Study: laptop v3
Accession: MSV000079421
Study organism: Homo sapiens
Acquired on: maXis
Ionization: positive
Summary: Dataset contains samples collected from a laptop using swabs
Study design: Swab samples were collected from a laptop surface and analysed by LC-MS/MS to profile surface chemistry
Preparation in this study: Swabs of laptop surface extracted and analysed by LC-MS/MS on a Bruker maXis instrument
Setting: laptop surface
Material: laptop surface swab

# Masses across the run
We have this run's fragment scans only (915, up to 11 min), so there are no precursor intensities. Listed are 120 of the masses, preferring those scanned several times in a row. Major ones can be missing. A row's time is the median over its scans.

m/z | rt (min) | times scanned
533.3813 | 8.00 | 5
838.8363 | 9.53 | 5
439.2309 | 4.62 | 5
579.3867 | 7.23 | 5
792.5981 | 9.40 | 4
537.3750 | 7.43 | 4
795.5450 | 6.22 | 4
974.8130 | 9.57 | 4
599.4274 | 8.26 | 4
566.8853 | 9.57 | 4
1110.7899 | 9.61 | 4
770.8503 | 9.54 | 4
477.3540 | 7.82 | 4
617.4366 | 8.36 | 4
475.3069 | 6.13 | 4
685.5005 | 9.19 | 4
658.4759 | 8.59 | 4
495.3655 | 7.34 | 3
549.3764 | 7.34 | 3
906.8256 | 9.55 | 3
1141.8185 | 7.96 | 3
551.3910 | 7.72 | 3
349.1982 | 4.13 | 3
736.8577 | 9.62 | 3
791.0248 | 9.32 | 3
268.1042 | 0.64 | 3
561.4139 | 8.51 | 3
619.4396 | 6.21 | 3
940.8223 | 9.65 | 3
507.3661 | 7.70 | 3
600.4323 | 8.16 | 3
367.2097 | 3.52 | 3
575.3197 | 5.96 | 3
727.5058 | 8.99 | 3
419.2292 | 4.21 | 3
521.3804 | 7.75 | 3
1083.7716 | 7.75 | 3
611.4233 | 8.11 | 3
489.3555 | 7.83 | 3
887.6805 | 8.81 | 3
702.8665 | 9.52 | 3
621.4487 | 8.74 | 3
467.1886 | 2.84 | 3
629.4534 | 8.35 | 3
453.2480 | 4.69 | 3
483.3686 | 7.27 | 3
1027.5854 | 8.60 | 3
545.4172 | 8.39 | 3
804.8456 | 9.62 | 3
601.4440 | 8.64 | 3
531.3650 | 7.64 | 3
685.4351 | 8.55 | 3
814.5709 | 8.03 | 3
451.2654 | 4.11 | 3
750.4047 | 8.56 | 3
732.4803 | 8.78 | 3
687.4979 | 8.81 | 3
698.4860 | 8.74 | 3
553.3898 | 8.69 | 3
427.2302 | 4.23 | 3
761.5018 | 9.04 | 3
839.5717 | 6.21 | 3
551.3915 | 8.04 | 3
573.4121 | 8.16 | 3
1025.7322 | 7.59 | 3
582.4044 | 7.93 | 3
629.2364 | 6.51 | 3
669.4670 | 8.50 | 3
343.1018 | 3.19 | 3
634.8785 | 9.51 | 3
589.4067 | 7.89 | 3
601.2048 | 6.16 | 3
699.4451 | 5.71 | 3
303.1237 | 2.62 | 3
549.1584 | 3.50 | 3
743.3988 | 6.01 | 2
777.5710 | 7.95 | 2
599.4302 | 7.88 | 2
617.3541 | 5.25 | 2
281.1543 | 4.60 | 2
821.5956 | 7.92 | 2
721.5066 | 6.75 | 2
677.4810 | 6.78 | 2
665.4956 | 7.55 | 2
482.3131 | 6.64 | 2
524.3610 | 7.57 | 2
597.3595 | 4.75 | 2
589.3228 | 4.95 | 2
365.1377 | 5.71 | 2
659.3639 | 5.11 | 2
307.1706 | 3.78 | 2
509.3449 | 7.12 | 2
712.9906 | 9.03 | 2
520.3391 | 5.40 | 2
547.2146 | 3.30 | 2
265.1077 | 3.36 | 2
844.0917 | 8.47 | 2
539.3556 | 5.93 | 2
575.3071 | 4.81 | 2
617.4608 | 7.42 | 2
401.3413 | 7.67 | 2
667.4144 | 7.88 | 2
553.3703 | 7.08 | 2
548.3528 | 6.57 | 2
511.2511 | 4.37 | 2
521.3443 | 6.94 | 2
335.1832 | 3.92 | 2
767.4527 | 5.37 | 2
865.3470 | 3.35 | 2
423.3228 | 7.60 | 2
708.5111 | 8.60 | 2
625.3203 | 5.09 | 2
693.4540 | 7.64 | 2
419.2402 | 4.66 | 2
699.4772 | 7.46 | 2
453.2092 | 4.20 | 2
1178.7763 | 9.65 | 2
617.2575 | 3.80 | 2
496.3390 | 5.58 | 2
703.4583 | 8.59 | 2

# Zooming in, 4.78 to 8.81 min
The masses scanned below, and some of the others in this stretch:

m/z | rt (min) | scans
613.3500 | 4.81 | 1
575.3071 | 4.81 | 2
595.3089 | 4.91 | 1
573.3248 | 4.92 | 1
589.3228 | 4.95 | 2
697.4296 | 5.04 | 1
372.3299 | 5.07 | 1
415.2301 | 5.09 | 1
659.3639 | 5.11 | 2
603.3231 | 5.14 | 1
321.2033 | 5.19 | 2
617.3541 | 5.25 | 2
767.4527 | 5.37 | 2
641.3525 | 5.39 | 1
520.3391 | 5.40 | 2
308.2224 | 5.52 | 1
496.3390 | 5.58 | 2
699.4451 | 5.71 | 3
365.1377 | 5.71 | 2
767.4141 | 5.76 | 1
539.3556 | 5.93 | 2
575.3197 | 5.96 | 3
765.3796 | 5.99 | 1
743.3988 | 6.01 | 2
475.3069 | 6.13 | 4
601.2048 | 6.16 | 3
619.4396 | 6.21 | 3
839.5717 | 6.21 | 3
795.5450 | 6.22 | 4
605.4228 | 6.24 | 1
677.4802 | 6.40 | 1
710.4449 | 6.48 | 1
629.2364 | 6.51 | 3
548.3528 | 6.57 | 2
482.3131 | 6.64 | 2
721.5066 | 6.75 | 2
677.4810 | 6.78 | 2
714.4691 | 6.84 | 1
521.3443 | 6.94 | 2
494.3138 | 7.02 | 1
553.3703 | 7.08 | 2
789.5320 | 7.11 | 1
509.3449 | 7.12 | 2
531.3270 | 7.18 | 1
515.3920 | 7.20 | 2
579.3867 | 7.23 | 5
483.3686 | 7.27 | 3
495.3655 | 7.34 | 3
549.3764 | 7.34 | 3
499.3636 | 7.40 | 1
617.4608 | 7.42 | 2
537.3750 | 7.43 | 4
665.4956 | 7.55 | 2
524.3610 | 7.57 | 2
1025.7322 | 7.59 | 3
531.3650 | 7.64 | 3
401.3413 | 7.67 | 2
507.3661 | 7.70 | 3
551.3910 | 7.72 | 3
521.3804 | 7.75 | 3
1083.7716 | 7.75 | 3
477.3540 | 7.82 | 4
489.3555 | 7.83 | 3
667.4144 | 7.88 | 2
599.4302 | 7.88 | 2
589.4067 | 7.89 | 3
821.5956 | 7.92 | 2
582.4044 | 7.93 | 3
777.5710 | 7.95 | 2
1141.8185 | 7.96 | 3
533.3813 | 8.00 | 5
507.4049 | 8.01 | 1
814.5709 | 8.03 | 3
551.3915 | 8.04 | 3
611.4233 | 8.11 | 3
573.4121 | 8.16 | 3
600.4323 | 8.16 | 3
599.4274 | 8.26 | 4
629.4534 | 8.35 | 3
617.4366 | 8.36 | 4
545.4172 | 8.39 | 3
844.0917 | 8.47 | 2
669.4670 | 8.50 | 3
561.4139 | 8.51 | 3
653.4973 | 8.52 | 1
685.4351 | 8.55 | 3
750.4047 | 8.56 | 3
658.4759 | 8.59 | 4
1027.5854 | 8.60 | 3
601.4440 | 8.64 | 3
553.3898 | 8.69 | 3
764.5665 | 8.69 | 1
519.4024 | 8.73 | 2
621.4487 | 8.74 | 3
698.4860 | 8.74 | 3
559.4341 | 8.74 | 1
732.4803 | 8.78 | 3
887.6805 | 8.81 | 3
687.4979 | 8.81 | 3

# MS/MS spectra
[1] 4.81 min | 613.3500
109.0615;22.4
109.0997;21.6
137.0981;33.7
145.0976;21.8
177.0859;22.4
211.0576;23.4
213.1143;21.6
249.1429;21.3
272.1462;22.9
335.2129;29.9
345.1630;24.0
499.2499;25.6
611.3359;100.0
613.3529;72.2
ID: Unknown.

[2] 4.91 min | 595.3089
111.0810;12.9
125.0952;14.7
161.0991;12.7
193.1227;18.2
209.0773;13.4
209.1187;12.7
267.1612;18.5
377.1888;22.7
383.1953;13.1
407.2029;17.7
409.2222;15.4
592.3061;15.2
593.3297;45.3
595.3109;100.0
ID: Low-mass fragments fit 111.0810 C7H11O+.

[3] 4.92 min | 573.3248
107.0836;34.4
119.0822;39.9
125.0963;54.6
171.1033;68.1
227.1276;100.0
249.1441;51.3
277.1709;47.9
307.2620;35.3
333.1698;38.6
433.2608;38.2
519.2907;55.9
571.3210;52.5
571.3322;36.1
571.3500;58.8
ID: Precursor loses 3 H2O to 519.2907.

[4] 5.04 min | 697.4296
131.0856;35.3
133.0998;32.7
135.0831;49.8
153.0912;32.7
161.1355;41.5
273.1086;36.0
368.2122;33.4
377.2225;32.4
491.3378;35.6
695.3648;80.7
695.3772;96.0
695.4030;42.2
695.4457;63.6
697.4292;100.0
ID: Low-mass fragments fit 131.0856 C10H11+.

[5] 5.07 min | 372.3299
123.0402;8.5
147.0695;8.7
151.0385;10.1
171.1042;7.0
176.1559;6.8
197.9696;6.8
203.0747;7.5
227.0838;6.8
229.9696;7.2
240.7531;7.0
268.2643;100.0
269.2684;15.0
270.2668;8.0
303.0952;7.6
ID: Ion formula probably C21H43N2O3+. What was isolated is the M+1 isotope of that ion. Confidence 0.70.

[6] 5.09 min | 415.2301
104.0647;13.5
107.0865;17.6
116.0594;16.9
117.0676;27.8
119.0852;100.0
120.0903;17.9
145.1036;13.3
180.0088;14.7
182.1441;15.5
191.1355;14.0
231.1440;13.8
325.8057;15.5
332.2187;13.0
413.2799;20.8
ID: Low-mass fragments fit 119.0852 C9H11+.

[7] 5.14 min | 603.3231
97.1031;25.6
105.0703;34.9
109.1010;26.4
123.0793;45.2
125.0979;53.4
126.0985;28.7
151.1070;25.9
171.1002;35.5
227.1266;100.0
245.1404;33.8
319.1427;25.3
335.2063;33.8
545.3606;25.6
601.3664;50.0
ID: Low-mass fragments fit 151.1070 C5H15N2O3+, 109.1010 C8H13+, 105.0703 C8H9+.

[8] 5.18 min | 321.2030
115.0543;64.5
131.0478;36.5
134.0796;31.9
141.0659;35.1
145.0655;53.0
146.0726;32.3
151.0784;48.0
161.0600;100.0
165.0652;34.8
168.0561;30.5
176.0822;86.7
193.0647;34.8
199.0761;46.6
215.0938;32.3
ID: Low-mass fragments fit 115.0543 C9H7+.

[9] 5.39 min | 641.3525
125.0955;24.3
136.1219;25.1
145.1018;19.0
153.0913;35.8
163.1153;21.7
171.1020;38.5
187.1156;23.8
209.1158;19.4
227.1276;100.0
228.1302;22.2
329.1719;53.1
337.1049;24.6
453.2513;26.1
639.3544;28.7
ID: Ion formula probably C33H53O12+.

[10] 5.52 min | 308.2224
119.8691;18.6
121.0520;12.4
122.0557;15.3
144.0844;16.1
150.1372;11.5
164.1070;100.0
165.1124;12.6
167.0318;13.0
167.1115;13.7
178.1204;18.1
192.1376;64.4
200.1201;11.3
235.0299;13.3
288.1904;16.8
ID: C18H30NO3+; most likely C18H29NO3 as [M+H]+. No structure assigned. Much of the strong signal is not assigned to this ion.

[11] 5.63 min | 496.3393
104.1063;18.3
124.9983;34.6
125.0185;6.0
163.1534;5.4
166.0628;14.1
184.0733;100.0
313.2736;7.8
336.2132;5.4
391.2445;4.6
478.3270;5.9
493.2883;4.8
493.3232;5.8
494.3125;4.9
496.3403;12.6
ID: [M+H]+ of LPC 16:0, C24H50NO7P (rule-based lipid annotation). The spectrum gives chain length, not branching or attachment site.
Peaks: 104.1063: C5H14NO+ | 166.0628: C5H13NO3P+ | 184.0733: C5H15NO4P+ | 313.2736: C19H37O3+ | 478.3270: C24H49NO6P+ | 496.3403: C24H51NO7P+ (precursor)

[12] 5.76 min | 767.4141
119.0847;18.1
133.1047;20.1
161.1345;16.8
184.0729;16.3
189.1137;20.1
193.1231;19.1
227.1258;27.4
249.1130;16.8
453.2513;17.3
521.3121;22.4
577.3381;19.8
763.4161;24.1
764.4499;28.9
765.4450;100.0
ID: Low-mass fragments fit 119.0847 C9H11+.

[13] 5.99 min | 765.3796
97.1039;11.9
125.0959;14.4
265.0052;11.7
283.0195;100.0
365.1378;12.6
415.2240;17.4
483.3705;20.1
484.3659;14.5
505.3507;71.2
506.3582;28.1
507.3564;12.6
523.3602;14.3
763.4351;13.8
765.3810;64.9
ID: Probably PI 25:1;O2, C34H63O15P, as [M+Na]+. Confidence 0.83.
Peaks: 125.0959: C8H13O+ | 765.3810: C34H63NaO15P+ (precursor)

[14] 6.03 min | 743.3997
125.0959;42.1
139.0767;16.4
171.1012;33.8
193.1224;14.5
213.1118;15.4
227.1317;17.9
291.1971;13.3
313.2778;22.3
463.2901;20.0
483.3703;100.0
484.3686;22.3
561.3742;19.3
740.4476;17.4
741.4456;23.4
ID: Comes out with scan 13, and the two masses fit one molecule, C34H63O15P, as [M+Na]+ there and [M+H]+ here. Probably PI 25:1;O2, C34H63O15P, as [M+H]+. Confidence 0.75.
Peaks: 125.0959: C8H13O+ | 171.1012: C9H15O3+ | 193.1224: C12H17O2+ | 213.1118: C11H17O4+ | 291.1971: C18H27O3+ | 463.2901: C23H43O9+ | 483.3703: C28H51O6+ | 561.3742: C26H58O10P+

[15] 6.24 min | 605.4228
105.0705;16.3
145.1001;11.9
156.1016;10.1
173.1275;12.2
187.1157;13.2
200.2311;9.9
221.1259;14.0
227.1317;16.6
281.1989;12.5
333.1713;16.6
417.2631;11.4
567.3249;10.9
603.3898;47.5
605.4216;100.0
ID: Low-mass fragments fit 105.0705 C8H9+.

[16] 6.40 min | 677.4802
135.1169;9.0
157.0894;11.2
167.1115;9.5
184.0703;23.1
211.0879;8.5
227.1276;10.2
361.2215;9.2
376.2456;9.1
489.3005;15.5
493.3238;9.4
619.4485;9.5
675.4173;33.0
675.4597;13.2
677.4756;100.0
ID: Low-mass fragments fit 135.1169 C10H15+.

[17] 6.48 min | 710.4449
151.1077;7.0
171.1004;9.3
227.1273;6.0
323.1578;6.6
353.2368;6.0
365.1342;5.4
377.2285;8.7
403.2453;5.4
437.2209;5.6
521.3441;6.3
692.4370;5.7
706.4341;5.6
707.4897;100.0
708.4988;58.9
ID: Low-mass fragments fit 151.1077 C5H15N2O3+.

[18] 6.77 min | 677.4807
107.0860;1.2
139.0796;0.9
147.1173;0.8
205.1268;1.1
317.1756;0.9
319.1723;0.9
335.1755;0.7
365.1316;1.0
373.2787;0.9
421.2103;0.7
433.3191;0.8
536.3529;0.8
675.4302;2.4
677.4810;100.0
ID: Low-mass fragments fit 147.1173 C11H15+, 107.0860 C8H11+.

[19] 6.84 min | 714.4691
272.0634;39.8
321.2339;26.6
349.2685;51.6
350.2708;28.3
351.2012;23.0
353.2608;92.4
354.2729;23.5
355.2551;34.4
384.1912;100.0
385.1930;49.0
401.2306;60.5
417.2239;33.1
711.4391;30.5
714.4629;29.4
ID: Unknown.

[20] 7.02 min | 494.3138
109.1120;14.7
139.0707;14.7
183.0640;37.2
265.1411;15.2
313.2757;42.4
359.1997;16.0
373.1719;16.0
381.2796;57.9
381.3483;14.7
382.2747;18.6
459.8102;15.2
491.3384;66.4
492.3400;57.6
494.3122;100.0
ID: Not annotated.

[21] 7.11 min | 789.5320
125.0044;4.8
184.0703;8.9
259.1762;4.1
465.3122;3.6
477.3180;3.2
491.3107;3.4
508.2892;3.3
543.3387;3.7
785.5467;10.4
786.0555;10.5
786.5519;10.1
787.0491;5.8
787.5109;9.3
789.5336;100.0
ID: No confident match or formula.

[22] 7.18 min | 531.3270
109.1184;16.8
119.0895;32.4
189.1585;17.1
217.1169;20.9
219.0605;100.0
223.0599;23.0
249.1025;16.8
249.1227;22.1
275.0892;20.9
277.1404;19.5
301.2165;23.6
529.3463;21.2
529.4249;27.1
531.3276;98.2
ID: Unassigned.

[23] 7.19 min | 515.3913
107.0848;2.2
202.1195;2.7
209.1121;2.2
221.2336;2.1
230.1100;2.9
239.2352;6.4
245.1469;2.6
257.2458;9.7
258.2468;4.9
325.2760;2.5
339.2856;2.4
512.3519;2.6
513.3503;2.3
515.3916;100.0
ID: Low-mass fragments fit 107.0848 C8H11+.

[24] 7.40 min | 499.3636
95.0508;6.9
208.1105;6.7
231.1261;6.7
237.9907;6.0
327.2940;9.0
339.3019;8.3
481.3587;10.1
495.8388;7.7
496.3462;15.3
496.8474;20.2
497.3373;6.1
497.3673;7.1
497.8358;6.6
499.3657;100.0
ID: Unassigned.

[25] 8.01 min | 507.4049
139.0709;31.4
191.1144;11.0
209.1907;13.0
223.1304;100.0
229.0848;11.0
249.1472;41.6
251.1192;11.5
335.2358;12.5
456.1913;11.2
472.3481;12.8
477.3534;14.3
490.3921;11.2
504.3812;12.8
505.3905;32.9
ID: Ion formula probably C31H55O5+. Much of the strong signal is not assigned to this ion.

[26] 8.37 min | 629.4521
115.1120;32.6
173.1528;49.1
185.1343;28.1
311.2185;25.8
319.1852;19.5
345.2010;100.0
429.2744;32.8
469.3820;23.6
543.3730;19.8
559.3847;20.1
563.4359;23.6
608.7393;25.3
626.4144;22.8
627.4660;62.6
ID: Low-mass fragments fit 115.1120 C7H15O+.

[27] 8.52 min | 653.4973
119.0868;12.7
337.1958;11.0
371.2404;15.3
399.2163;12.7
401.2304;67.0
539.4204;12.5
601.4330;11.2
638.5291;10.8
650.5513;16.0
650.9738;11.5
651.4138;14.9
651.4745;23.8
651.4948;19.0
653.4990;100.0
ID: No confident match or formula.

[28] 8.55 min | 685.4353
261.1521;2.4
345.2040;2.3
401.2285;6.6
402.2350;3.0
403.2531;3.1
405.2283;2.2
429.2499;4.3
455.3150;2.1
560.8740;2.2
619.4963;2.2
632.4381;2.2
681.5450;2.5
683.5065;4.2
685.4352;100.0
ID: The ion is C42H63NaO4P+. This ion alone may not settle the call.

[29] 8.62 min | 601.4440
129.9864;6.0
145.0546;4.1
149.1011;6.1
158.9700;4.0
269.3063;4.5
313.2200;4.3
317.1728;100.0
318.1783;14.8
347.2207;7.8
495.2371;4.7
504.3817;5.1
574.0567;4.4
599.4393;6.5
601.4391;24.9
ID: Ion formula probably C37H61O6+. This scan alone may not settle the call. Confidence 0.82.
Peaks: 317.1728: C19H25O4+ | 347.2207: C21H31O4+ | 601.4391: C37H61O6+ (precursor)

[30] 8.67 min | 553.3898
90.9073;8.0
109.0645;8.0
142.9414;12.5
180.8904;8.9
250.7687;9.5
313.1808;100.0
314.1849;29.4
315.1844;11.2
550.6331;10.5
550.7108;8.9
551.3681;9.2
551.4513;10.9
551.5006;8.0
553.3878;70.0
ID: Tentatively vitamin e succinate, Cc1c(C)c2c(c(C)c1OC(=O)CCC(=O)O)CCC(C)(CCCC(C)CCCC(C)CCCC(C)C)O2 or a related isomer (C33H54O5, [M+Na]+). This scan alone may not settle the call. Confidence 0.54.
Peaks: 109.0645: C7H9O+ | 313.1808: C20H25O3+ | 553.3878: C33H54NaO5+ (precursor)

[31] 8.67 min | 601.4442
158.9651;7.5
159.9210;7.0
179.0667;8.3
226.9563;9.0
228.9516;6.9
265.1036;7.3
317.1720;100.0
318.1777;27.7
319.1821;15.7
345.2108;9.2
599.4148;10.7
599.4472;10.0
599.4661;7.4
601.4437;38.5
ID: Ion formula probably C37H61O6+.

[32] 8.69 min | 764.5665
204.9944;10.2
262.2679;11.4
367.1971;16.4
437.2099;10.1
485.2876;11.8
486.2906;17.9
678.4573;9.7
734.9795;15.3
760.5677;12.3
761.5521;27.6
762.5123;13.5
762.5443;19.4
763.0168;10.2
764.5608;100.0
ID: Ion formula probably C42H79NNaO9+. This ion alone may not settle the call.

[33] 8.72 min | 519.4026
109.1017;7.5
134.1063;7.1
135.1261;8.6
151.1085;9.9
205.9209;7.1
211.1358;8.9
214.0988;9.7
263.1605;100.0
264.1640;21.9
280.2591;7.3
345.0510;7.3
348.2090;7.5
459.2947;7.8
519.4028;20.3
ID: Ion formula probably C32H55O5+. This scan alone may not settle the call. Much of the strong signal is not assigned to this ion.

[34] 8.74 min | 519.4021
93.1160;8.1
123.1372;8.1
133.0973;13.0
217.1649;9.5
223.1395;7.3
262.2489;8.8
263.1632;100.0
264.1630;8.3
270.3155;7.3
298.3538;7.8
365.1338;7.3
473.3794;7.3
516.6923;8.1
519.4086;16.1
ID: Ion formula probably C32H55O5+. This scan alone may not settle the call. Confidence 0.81.
Peaks: 263.1632: C16H23O3+ | 519.4086: C32H55O5+ (precursor)

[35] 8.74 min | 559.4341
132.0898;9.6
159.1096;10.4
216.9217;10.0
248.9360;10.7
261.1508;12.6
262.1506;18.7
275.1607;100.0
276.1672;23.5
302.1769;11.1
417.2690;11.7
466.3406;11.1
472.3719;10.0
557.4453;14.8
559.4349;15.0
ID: The ion is C35H59O5+. This scan alone may not settle the call. Much of the strong signal is not assigned to this ion.

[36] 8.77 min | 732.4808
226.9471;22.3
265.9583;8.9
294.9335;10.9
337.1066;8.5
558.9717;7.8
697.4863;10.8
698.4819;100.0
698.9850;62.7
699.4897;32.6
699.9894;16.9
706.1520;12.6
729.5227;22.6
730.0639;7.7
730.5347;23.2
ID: Unknown.

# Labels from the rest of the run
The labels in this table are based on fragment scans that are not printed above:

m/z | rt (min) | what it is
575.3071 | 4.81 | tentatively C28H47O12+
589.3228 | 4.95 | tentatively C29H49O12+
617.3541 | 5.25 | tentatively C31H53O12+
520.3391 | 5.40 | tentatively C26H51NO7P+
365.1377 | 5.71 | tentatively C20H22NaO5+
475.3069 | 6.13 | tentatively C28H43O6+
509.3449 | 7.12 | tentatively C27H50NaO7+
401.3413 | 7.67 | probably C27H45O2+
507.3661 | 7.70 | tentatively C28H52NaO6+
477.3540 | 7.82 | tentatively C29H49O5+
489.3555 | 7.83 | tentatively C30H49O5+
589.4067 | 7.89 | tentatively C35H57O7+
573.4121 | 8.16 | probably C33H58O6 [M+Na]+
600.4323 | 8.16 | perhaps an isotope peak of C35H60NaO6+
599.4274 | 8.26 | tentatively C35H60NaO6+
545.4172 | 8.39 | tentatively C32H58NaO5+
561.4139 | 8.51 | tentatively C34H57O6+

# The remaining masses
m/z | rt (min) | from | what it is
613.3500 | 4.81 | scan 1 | unknown
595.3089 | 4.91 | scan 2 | unknown
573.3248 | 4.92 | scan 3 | unknown
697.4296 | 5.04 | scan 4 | unknown
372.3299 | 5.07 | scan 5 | perhaps an isotope peak of C21H43N2O3+
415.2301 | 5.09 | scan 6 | unknown
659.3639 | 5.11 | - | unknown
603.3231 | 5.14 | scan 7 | unknown
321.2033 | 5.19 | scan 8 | unknown
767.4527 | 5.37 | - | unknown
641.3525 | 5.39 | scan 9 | tentatively C33H53O12+
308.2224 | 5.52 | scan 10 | probably C18H29NO3 [M+H]+ (the spectrum may be mixed)
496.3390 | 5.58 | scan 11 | LPC 16:0, C24H50NO7P [M+H]+
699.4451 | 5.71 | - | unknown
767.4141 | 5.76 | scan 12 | unknown
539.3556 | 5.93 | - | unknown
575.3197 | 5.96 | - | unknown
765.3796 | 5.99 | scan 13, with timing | probably [M+Na]+ of the molecule that gives 743.3988 (likely PI 25:1;O2)
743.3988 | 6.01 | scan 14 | likely PI 25:1;O2, C34H63O15P [M+H]+
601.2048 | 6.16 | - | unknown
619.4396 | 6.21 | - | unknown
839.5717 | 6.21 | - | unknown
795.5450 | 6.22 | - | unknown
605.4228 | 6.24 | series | likely a PEG-type polymer or detergent, one of a series with steps of C2H4O
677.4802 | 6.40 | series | likely a PEG-type polymer or detergent, one of a series with steps of C2H4O
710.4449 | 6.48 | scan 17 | unknown
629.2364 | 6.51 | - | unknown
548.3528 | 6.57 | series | likely a PEG-type polymer or detergent, one of a series with steps of C2H4O
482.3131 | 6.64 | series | likely a PEG-type polymer or detergent, one of a series with steps of C2H4O
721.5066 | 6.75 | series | likely a PEG-type polymer or detergent, one of a series with steps of C2H4O
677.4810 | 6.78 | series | likely a PEG-type polymer or detergent, one of a series with steps of C2H4O
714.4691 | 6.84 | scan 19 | unknown
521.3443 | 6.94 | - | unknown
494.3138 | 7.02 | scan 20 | unknown
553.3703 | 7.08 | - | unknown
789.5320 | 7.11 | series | likely a PEG-type polymer or detergent, one of a series with steps of C2H4O
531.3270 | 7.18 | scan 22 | unknown
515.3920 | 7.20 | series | likely a PEG-type polymer or detergent, one of a series with steps of C2H4O
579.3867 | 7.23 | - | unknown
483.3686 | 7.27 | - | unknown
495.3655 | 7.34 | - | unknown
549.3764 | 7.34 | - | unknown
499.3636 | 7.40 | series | likely a PEG-type polymer or detergent, one of a series with steps of C2H4O
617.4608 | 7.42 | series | likely a PEG-type polymer or detergent, one of a series with steps of C2H4O
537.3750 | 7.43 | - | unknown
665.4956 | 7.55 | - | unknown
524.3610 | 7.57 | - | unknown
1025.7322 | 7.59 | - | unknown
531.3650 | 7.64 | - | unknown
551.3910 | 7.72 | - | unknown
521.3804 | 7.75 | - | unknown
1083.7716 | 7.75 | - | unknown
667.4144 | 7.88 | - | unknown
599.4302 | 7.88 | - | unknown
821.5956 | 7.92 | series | likely a PEG-type polymer or detergent, one of a series with steps of C2H4O
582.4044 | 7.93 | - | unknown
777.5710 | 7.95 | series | likely a PEG-type polymer or detergent, one of a series with steps of C2H4O
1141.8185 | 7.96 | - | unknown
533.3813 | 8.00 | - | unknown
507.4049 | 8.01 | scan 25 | tentatively C31H55O5+ (the spectrum may be mixed)
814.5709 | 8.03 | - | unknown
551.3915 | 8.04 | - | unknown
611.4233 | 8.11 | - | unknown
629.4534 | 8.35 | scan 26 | unknown
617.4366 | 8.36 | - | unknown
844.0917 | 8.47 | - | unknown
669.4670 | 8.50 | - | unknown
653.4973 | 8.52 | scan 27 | unknown
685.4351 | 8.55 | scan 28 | probably C42H63NaO4P+
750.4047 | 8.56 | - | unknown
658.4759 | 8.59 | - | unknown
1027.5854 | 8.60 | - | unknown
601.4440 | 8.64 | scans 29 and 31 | tentatively C37H61O6+
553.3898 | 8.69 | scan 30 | tentatively vitamin e succinate or an isomer, C33H54O5 [M+Na]+
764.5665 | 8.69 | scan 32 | tentatively C42H79NNaO9+
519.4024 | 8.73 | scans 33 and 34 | tentatively C32H55O5+ (the spectrum may be mixed)
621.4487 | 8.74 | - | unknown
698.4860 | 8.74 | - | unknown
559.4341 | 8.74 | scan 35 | probably C35H59O5+ (the spectrum may be mixed)
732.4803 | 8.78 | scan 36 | unknown
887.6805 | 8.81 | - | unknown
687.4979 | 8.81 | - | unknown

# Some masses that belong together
- At 6.01 min, 2 masses probably come from one molecule, likely PI 25:1;O2 (C34H63O15P): 743.3988 [M+H]+ and 765.3796 [M+Na]+.